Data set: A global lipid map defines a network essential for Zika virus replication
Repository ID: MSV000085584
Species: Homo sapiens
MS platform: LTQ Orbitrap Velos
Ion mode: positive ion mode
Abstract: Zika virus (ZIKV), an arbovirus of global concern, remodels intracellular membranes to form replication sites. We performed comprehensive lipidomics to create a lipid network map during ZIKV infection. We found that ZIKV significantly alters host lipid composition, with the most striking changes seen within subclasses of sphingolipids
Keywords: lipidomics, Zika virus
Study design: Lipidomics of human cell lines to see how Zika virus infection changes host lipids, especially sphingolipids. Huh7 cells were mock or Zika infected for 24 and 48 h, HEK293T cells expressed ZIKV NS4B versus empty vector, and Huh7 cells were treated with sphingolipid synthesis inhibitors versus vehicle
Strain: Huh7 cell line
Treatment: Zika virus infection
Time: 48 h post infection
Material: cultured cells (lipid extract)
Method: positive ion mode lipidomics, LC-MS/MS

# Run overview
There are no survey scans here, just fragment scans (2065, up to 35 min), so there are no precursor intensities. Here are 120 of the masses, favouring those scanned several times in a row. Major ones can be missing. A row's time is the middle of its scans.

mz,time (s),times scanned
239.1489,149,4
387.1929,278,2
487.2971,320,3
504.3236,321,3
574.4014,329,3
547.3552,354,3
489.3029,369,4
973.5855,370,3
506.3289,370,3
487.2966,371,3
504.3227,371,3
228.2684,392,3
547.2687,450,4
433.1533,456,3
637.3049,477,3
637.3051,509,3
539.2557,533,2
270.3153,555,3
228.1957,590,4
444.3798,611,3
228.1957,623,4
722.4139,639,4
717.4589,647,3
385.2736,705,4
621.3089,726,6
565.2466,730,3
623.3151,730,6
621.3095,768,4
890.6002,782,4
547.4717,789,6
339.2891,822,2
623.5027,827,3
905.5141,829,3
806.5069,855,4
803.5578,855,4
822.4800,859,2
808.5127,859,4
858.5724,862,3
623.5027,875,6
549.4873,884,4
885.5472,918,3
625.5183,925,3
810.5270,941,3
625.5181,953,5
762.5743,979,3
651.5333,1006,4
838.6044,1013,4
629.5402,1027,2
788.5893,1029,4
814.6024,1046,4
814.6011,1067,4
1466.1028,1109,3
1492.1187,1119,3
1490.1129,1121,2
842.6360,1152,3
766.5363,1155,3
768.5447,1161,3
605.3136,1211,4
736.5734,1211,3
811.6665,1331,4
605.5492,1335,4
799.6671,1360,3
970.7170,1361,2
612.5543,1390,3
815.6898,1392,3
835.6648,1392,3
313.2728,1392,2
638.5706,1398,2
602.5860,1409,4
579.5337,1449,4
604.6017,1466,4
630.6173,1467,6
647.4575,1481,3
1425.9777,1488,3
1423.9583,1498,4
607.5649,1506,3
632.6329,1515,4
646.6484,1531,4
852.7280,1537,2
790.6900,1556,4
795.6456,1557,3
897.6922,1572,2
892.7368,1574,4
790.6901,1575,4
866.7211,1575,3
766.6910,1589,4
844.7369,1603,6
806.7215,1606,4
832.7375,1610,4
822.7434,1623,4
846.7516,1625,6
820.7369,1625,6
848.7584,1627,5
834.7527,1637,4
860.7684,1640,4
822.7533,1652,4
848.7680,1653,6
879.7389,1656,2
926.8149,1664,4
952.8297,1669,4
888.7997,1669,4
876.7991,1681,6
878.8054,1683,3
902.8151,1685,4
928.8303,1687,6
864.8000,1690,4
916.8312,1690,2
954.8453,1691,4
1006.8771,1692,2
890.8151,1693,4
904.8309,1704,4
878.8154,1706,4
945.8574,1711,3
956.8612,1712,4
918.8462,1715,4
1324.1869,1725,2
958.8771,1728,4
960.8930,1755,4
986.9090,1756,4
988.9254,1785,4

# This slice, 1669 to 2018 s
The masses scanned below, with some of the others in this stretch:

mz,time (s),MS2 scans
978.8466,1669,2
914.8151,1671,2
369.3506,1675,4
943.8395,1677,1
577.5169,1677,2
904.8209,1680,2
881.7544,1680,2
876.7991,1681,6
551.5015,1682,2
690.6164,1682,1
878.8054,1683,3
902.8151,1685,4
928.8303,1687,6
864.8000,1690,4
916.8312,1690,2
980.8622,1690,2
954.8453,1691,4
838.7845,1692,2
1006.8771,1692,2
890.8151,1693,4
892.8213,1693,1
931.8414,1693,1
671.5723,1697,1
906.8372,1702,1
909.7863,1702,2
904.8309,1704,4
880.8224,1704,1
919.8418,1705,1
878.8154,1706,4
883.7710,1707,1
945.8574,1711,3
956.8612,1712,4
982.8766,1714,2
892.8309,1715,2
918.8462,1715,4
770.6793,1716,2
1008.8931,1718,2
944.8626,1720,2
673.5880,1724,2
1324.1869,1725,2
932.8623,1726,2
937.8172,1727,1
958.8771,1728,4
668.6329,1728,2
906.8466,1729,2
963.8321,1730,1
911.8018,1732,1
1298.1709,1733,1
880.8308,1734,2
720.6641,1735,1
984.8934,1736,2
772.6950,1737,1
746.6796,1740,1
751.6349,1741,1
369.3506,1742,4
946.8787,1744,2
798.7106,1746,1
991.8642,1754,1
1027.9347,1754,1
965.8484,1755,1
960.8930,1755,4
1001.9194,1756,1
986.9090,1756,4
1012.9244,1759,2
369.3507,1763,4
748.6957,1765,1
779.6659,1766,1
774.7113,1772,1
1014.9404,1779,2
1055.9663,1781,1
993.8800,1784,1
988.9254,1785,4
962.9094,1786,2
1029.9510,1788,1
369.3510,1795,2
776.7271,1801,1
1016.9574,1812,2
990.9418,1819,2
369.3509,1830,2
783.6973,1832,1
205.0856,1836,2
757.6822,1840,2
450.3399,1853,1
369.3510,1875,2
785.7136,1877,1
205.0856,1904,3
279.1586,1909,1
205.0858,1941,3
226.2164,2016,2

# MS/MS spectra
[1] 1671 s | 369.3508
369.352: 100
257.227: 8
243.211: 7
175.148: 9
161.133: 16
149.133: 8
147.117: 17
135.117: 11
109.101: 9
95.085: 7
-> Ion formula C27H45+; adduct and structure open. (p = 1.00) Class: Steroids and steroid derivatives.

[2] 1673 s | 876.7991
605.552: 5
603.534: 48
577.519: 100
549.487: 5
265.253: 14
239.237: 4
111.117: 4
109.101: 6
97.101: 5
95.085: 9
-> [M+NH4]+ of TG 52:2, C55H102O6 (rule-based lipid annotation). Only the total of carbons and double bonds is known.

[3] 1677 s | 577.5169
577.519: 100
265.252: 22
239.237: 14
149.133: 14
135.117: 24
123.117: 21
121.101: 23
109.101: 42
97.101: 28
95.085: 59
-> Ion formula C37H69O4+; adduct and structure open. (p = 1.00) Class: Glycerolipids.

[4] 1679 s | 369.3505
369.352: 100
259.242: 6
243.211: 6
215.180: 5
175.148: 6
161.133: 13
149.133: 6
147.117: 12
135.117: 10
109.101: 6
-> Ion formula C27H45+; adduct and structure open. (p = 1.00) Class: Steroids and steroid derivatives.

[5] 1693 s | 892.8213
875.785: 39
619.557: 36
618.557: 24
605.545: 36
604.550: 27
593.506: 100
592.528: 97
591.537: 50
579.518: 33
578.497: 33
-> Tentative composition C56H108NO6+. What was isolated is the M+2 isotope of that ion.

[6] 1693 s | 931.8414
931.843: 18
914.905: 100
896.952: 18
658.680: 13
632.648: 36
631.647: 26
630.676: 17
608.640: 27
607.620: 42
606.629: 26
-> Ion formula C58H111N2O6+; adduct and structure open. This ion alone may not settle the call.

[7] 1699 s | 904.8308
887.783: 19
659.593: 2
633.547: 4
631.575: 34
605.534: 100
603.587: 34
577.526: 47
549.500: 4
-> Tentative composition C57H110NO6+.

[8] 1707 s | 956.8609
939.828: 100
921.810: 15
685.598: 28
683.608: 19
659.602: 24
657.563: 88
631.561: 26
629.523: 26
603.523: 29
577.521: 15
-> Ion formula C61H114NO6+; adduct and structure open.

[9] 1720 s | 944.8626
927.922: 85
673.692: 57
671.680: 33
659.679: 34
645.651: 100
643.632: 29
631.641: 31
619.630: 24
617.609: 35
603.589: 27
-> Tentative composition C60H114NO6+.

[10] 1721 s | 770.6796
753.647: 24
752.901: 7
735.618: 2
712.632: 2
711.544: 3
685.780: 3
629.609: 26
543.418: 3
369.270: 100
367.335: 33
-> Ion formula C53H88NO2+; adduct and structure open. This scan alone may not settle the call.

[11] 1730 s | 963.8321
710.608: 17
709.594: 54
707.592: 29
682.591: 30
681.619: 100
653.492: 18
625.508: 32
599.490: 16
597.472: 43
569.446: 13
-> Tentative composition C63H111O6+. This ion alone may not settle the call.

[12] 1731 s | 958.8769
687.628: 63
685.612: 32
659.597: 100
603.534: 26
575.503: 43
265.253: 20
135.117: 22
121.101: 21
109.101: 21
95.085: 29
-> Level 3: TG 58:3 | C61H112O6 | [M+NH4]+.

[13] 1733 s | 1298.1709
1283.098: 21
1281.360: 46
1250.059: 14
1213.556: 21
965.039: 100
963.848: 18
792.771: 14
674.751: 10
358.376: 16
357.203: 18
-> Ion formula C90H153O4+; adduct and structure open. This ion alone may not settle the call.

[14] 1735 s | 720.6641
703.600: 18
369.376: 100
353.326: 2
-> Tentative composition C49H86NO2+. This ion alone may not settle the call.

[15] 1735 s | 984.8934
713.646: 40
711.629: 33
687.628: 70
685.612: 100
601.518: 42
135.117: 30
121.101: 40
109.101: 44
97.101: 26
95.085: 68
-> triacylglycerol; TG 60:4; C63H114O6; [M+NH4]+.

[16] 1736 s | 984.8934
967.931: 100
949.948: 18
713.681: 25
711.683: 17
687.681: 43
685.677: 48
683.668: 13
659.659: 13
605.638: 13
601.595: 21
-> Tentative composition C63H118NO6+.

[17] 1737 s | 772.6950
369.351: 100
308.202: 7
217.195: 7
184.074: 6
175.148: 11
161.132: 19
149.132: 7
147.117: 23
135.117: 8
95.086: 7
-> A weak lead: CE 26:5, C53H86O2, [M+NH4]+. (p = 0.70)

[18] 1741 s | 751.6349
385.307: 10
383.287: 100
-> Tentative composition C51H84NaO2+. This ion alone may not settle the call. Some main peaks are unassigned, so the spectrum may be mixed.

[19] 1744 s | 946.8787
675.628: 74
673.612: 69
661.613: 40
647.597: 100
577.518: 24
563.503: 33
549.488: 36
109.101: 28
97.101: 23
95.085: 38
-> Lipid: TG 57:2 (C60H112O6, [M+NH4]+). Sum composition; the individual chains are not resolved.

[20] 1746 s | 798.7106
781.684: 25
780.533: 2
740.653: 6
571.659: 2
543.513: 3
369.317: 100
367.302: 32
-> Tentative composition C55H92NO2+. (p = 0.52)

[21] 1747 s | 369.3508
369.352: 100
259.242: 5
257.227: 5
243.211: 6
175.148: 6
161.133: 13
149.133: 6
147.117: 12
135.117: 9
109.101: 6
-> Ion formula C27H45+; adduct and structure open. (p = 1.00) Class: Steroids and steroid derivatives.

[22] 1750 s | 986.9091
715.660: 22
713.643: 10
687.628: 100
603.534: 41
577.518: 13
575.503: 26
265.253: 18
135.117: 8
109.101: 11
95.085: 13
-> Level 3: TG 60:3 | C63H116O6 | [M+NH4]+.

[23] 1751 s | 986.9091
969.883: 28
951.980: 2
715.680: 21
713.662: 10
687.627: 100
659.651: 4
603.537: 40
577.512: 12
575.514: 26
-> Ion formula C63H120NO6+; adduct and structure open. (p = 1.00) Class: Glycerolipids.

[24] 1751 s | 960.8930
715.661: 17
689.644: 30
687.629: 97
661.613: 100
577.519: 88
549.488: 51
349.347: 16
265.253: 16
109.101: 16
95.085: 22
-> triacylglycerol; TG 58:2; C61H114O6; [M+NH4]+. Sum composition; the individual chains are not resolved.

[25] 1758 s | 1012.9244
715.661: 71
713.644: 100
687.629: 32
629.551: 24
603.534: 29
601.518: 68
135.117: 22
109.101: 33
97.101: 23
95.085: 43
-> Lipid: TG 62:4 (C65H118O6, [M+NH4]+).

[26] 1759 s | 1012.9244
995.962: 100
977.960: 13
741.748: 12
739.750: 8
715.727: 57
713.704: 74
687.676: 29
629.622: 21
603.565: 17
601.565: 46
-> Tentative composition C65H122NO6+. This scan alone may not settle the call.

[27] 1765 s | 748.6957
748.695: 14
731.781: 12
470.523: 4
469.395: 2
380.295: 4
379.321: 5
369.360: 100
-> Tentative composition C51H90NO2+. This scan alone may not settle the call. (p = 0.75)

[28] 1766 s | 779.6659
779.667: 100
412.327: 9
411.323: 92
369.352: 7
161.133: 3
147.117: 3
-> Likely the lipid CE 26:4 (C53H88O2, [M+Na]+). This ion alone may not settle the call. (p = 0.71)

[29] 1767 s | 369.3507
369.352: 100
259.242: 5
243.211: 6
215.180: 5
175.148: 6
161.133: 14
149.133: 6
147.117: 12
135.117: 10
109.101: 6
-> Ion formula C27H45+; adduct and structure open. (p = 1.00) Class: Steroids and steroid derivatives.

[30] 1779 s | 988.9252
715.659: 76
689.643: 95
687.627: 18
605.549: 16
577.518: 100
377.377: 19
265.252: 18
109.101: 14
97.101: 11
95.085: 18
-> Level 3: TG 60:2 | C63H118O6 | [M+NH4]+. Only the total of carbons and double bonds is known.

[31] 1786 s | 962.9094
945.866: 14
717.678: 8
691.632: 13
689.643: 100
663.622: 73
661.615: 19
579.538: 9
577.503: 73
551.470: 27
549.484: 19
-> [M+NH4]+ of TG 58:1, C61H116O6 (rule-based lipid annotation). Sum composition; the individual chains are not resolved.

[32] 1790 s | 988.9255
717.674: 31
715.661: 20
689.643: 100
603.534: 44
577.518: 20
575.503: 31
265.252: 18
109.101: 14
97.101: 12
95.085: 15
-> Level 3: TG 60:2 | C63H118O6 | [M+NH4]+.

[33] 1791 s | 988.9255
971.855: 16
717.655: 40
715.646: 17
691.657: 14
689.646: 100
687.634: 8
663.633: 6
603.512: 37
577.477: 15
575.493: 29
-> Ion formula C63H122NO6+; adduct and structure open. (p = 1.00) Class: Glycerolipids.

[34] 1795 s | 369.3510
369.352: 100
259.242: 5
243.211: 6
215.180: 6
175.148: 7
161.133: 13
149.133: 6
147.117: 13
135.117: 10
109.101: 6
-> Ion formula C27H45+; adduct and structure open. (p = 1.00) Class: Steroids and steroid derivatives.

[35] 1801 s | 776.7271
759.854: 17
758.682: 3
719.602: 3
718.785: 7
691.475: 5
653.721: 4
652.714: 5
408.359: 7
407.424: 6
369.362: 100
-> Tentative composition C53H94NO2+. This scan alone may not settle the call.

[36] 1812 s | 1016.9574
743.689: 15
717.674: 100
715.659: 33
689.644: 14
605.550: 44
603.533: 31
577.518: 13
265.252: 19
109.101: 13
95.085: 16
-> triacylglycerol; TG 62:2; C65H122O6; [M+NH4]+. Sum composition; the individual chains are not resolved.

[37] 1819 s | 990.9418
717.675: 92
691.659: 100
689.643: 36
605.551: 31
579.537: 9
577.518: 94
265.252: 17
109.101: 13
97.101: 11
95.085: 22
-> triacylglycerol; TG 60:1; C63H120O6; [M+NH4]+. Sum composition; the individual chains are not resolved.

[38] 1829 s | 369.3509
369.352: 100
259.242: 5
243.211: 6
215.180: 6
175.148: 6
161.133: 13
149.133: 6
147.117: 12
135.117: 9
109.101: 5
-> Ion formula C27H45+; adduct and structure open. (p = 1.00) Class: Steroids and steroid derivatives.

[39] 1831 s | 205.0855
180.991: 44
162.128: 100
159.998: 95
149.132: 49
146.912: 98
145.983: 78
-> Tentative composition C12H13O3+. This scan alone may not settle the call.

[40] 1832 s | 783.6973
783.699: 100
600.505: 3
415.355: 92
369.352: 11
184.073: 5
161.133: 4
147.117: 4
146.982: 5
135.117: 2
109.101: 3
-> A weak lead: CE 26:2, C53H92O2, [M+Na]+. (p = 0.57)

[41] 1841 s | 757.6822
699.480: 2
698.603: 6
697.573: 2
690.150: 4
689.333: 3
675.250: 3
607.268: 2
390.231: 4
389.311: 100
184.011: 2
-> Tentative composition C51H90NaO2+. This scan alone may not settle the call. Some main peaks are unassigned, so the spectrum may be mixed.

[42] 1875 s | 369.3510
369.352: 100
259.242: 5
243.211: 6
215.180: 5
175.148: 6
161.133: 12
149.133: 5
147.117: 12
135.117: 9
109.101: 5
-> Ion formula C27H45+; adduct and structure open. (p = 1.00) Class: Steroids and steroid derivatives.

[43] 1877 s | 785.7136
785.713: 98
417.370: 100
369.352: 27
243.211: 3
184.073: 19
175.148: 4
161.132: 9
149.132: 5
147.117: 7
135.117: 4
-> Likely the lipid CE 26:1 (C53H94O2, [M+Na]+). (p = 0.71)

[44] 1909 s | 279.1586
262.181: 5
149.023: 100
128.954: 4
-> C16H23O4+; most likely C16H22O4 as [M+H]+. No structure assigned. (p = 0.98) Class: Benzene and substituted derivatives.

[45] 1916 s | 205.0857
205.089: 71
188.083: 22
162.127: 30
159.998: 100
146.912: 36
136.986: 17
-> Tentative composition C12H13O3+.

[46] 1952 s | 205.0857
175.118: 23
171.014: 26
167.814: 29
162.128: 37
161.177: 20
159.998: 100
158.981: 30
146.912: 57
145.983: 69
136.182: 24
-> Not annotated.

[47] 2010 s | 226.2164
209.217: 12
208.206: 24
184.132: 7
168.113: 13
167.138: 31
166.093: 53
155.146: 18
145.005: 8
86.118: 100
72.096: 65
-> Mass differences fit H2O to 208.206.

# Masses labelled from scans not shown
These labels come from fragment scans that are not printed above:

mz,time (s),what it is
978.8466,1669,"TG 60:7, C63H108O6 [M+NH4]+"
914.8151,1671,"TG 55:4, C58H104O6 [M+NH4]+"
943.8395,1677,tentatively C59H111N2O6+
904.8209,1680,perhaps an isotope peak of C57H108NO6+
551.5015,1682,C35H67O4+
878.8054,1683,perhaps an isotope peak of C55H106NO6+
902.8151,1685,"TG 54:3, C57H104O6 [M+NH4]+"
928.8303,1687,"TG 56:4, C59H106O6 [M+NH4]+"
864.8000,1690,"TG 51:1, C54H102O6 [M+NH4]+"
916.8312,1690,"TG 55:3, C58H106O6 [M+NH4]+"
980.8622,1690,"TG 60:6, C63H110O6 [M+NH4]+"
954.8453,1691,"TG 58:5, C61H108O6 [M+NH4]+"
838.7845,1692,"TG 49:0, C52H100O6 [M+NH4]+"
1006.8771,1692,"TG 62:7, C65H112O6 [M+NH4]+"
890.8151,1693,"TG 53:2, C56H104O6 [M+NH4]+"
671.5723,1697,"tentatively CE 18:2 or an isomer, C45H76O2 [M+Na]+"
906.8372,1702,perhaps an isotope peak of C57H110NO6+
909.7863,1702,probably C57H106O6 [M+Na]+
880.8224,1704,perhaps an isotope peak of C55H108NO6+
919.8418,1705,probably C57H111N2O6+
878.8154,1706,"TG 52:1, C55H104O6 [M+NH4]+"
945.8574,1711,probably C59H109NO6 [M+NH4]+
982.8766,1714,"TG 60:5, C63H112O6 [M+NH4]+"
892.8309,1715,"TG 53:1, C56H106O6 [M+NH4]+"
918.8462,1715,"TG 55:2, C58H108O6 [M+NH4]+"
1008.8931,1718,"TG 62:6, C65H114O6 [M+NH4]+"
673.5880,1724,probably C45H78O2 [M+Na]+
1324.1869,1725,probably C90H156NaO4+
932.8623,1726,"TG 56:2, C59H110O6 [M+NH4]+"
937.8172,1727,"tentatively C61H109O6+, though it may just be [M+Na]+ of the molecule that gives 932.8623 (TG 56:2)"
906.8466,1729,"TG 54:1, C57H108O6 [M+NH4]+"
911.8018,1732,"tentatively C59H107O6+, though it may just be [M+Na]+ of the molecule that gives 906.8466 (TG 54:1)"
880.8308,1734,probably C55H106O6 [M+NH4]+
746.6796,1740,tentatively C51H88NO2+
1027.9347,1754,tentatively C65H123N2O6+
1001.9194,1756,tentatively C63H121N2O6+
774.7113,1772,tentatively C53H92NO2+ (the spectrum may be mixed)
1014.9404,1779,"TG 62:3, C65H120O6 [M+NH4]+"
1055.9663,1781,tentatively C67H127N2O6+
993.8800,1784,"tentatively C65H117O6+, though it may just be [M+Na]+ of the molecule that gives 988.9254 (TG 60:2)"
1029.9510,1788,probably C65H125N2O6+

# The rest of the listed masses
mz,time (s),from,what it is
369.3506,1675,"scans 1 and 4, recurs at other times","C27H45+ (perhaps background, or a peak's tail)"
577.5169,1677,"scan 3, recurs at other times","C37H69O4+ (perhaps background, or a peak's tail)"
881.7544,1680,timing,probably [M+Na]+ of the molecule that gives 876.7991 (TG 52:2)
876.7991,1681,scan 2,"TG 52:2, C55H102O6 [M+NH4]+"
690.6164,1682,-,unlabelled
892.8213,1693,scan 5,perhaps an isotope peak of C56H108NO6+
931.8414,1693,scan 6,probably C58H111N2O6+
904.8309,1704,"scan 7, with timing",probably [M+NH4]+ of the molecule that gives 909.7863 (C57H106O6)
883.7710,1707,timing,probably [M+Na]+ of the molecule that gives 878.8154 (TG 52:1)
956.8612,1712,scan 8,probably C61H114NO6+
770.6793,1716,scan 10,probably C53H88NO2+
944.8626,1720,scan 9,tentatively C60H114NO6+
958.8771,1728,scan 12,"TG 58:3, C61H112O6 [M+NH4]+"
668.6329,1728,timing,probably [M+NH4]+ of the molecule that gives 673.5880 (C45H78O2)
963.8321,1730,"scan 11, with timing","tentatively C63H111O6+, though it may just be [M+Na]+ of the molecule that gives 958.8771 (TG 58:3)"
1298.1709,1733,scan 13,probably C90H153O4+
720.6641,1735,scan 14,tentatively C49H86NO2+
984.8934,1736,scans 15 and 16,"TG 60:4, C63H114O6 [M+NH4]+"
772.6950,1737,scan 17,"tentatively CE 26:5, C53H86O2 [M+NH4]+"
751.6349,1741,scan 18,tentatively C51H84NaO2+ (the spectrum may be mixed)
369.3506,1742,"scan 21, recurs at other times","C27H45+ (perhaps background, or a peak's tail)"
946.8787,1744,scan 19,"TG 57:2, C60H112O6 [M+NH4]+"
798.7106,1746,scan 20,tentatively C55H92NO2+
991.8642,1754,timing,probably [M+Na]+ of the molecule that gives 986.9090 (TG 60:3)
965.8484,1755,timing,probably [M+Na]+ of the molecule that gives 960.8930 (TG 58:2)
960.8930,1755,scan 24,"TG 58:2, C61H114O6 [M+NH4]+"
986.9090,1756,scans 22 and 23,"TG 60:3, C63H116O6 [M+NH4]+"
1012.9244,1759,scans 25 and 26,"TG 62:4, C65H118O6 [M+NH4]+"
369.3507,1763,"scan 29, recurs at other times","C27H45+ (perhaps background, or a peak's tail)"
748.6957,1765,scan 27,tentatively C51H90NO2+
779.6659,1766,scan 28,"likely CE 26:4, C53H88O2 [M+Na]+"
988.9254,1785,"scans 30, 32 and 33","TG 60:2, C63H118O6 [M+NH4]+"
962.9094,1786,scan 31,"TG 58:1, C61H116O6 [M+NH4]+"
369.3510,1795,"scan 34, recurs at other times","C27H45+ (perhaps background, or a peak's tail)"
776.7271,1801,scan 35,tentatively C53H94NO2+
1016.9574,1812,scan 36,"TG 62:2, C65H122O6 [M+NH4]+"
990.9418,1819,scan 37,"TG 60:1, C63H120O6 [M+NH4]+"
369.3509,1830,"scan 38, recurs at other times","C27H45+ (perhaps background, or a peak's tail)"
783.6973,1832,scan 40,"tentatively CE 26:2, C53H92O2 [M+Na]+"
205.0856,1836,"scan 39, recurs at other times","tentatively C12H13O3+ (perhaps background, or a peak's tail)"
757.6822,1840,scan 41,tentatively C51H90NaO2+ (the spectrum may be mixed)
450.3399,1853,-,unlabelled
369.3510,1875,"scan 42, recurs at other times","C27H45+ (perhaps background, or a peak's tail)"
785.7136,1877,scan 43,"likely CE 26:1, C53H94O2 [M+Na]+"
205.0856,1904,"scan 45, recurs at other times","tentatively C12H13O3+ (perhaps background, or a peak's tail)"
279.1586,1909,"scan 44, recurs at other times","probably C16H22O4 [M+H]+ (perhaps background, or a peak's tail)"
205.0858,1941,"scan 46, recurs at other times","unlabelled (perhaps background, or a peak's tail)"
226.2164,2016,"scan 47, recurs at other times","unlabelled (perhaps background, or a peak's tail)"

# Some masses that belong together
- At 1681 s, 2 masses probably come from one molecule, TG 52:2 (C55H102O6): 876.7991 [M+NH4]+ and 881.7544 [M+Na]+.
- At 1702 s, 2 masses probably come from one molecule, C57H106O6: 909.7863 [M+Na]+ and 904.8309 [M+NH4]+.
- At 1706 s, 2 masses probably come from one molecule, TG 52:1 (C55H104O6): 878.8154 [M+NH4]+ and 883.7710 [M+Na]+.
- At 1724 s, 2 masses probably come from one molecule, C45H78O2: 673.5880 [M+Na]+ and 668.6329 [M+NH4]+.
- At 1755 s, 2 masses probably come from one molecule, TG 58:2 (C61H114O6): 960.8930 [M+NH4]+ and 965.8484 [M+Na]+.
- At 1756 s, 2 masses probably come from one molecule, TG 60:3 (C63H116O6): 986.9090 [M+NH4]+ and 991.8642 [M+Na]+.